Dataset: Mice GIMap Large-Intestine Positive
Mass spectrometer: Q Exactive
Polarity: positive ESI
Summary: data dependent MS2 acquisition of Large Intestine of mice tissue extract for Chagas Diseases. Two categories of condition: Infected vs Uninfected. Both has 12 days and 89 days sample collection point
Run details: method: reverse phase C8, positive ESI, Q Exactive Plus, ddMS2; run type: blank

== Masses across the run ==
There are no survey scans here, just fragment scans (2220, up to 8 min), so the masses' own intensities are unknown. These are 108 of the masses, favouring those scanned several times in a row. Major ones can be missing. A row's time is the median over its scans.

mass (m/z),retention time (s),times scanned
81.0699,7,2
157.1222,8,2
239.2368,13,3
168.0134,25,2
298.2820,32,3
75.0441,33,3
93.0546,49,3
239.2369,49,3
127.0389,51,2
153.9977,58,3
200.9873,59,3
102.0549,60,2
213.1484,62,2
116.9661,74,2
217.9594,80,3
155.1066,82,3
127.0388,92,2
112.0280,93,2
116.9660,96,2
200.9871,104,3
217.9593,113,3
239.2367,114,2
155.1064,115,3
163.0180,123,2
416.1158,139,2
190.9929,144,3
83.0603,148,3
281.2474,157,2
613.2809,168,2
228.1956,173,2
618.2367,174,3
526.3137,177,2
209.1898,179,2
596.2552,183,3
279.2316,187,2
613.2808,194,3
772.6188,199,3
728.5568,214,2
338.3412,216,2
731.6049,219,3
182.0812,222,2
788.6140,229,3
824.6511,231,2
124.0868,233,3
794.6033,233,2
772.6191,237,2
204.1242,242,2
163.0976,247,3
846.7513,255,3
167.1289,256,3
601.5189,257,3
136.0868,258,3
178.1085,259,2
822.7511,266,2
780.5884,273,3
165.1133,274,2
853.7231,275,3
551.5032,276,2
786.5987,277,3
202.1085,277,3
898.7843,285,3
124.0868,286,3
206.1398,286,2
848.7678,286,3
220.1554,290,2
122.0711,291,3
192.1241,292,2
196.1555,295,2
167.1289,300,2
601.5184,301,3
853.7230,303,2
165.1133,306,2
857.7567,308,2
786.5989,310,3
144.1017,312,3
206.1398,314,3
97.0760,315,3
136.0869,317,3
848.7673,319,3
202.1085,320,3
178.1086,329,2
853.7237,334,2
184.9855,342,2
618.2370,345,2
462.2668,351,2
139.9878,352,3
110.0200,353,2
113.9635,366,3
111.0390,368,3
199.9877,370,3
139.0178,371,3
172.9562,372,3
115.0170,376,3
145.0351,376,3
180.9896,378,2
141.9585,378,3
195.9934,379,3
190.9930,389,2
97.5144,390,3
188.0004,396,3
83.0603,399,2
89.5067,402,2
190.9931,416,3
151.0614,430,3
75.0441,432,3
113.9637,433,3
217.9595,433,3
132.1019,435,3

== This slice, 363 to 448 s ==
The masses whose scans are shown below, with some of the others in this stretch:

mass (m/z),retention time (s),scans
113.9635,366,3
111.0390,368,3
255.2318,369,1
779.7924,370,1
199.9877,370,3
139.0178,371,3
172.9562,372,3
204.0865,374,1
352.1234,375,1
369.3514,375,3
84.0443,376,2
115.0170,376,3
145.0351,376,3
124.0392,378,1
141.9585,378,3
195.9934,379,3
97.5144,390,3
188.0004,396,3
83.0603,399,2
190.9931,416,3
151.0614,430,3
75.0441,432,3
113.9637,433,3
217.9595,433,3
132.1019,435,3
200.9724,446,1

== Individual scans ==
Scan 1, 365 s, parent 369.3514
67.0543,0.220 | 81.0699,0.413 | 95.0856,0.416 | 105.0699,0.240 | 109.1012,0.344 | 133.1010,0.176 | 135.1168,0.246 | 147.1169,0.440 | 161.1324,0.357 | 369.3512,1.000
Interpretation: The ion is C27H45+. Estimated probability 1.00. Class: Steroids and steroid derivatives.
Annotated peaks: 67.0543 = C5H7+; 81.0699 = C6H9+; 95.0856 = C7H11+; 105.0699 = C8H9+; 109.1012 = C8H13+; 133.1010 = C10H13+; 135.1168 = C10H15+; 147.1169 = C11H15+; 161.1324 = C12H17+; 369.3512 = C27H45+ precursor

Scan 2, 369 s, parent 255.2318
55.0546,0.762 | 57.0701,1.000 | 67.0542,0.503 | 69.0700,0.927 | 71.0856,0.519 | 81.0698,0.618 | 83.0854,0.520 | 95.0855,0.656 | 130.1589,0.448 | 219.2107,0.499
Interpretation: The ion is C16H31O2+. Estimated probability 1.00. Class: Fatty Acyls.
Annotated peaks: 55.0546 = C4H7+; 57.0701 = C4H9+; 67.0542 = C5H7+; 69.0700 = C5H9+; 71.0856 = C5H11+; 81.0698 = C6H9+; 83.0854 = C6H11+; 95.0855 = C7H11+; 219.2107 = C16H27+

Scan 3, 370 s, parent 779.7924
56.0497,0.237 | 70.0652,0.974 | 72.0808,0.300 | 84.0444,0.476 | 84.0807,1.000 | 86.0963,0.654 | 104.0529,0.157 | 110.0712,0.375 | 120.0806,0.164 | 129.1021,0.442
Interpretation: Fragments with one fitting formula: 129.1021 C6H13N2O+, 120.0806 C8H10N+, 110.0712 C5H8N3+, 86.0963 C5H12N+, 84.0807 C5H10N+, 84.0444 C4H6NO+, 72.0808 C4H10N+, 70.0652 C4H8N+, 56.0497 C3H6N+. Often a marker: 120.0806 (phenylalanine immonium), 110.0712 (histidine immonium), 86.0963 (leucine or isoleucine immonium); isomers are possible.

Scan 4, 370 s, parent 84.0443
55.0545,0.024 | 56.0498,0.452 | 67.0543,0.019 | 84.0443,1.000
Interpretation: The ion is C4H6NO+. May be an in-source fragment. Estimated probability 0.99.
Annotated peaks: 56.0498 = C3H6N+; 84.0443 = C4H6NO+ precursor

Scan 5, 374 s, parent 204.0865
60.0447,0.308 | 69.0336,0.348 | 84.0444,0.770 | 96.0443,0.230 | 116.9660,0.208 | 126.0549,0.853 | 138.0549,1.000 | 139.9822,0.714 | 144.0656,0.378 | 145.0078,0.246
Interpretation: The ion is C8H14NO5+. Estimated probability 1.00. Class: Organooxygen compounds.
Annotated peaks: 60.0447 = C2H6NO+; 69.0336 = C4H5O+; 84.0444 = C4H6NO+; 96.0443 = C5H6NO+; 126.0549 = C6H8NO2+; 138.0549 = C7H8NO2+; 144.0656 = C6H10NO3+

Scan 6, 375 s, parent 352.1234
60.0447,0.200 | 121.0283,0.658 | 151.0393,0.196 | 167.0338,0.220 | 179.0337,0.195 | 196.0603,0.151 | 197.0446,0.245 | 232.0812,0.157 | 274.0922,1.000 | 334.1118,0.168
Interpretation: Level 3: related to the [M+H]+ ion of Aceneuramic acid, CC(=O)NC(C(O)CC(=O)C(=O)O)C(O)C(O)C(O)CO, with +C2H2O (+42.0106 Da). That gives C13H21NO10 ([M+H]+). Suggests an acetyl group added.
Annotated peaks: 60.0447 = C2H6NO+; 121.0283 = C7H5O2+; 151.0393 = C8H7O3+; 167.0338 = C8H7O4+; 179.0337 = C9H7O4+; 232.0812 = C9H14NO6+; 274.0922 = C11H16NO7+; 334.1118 = C13H20NO9+

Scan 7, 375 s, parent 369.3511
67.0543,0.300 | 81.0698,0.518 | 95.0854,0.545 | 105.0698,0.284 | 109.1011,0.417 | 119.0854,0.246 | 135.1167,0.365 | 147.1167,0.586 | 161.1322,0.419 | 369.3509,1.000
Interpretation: The ion is C27H45+. Estimated probability 1.00. Class: Steroids and steroid derivatives.
Annotated peaks: 67.0543 = C5H7+; 81.0698 = C6H9+; 95.0854 = C7H11+; 105.0698 = C8H9+; 109.1011 = C8H13+; 119.0854 = C9H11+; 135.1167 = C10H15+; 147.1167 = C11H15+; 161.1322 = C12H17+; 369.3509 = C27H45+ precursor

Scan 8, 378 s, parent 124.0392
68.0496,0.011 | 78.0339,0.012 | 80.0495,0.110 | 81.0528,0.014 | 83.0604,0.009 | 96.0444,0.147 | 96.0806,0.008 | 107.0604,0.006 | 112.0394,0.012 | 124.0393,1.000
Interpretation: The ion is C6H6NO2+. Estimated probability 1.00. Class: Pyridines and derivatives.
Annotated peaks: 68.0496 = C4H6N+; 78.0339 = C5H4N+; 80.0495 = C5H6N+; 96.0444 = C5H6NO+; 124.0393 = C6H6NO2+ precursor

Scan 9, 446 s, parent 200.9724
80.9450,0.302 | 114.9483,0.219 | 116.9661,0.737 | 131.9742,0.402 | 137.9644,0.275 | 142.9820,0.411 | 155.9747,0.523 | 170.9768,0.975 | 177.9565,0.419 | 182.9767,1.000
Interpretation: Reads as inorganic or metal-containing ion. Estimated probability 0.80.

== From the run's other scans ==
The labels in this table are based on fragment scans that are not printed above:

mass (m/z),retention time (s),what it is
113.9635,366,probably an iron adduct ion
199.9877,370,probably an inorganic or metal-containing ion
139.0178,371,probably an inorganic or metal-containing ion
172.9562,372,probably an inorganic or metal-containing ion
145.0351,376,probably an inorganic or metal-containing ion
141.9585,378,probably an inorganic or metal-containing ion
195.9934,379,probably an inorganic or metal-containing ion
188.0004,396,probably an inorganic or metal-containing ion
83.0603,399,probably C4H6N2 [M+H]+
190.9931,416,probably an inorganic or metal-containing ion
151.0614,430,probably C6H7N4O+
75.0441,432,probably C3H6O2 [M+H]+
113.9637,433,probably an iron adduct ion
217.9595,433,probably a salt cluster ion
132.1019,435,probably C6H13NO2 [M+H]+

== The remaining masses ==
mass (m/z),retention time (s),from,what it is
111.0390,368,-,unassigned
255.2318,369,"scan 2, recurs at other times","C16H31O2+ (perhaps background, or a peak's tail)"
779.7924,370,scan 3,unassigned
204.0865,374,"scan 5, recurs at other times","C8H14NO5+ (perhaps background, or a peak's tail)"
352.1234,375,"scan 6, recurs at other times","probably C13H21NO10 [M+H]+ (perhaps background, or a peak's tail)"
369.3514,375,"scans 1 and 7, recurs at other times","C27H45+ (perhaps background, or a peak's tail)"
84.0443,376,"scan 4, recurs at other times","C4H6NO+ (perhaps background, or a peak's tail)"
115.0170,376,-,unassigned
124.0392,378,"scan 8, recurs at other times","C6H6NO2+ (perhaps background, or a peak's tail)"
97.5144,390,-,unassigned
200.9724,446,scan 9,probably an inorganic or metal-containing ion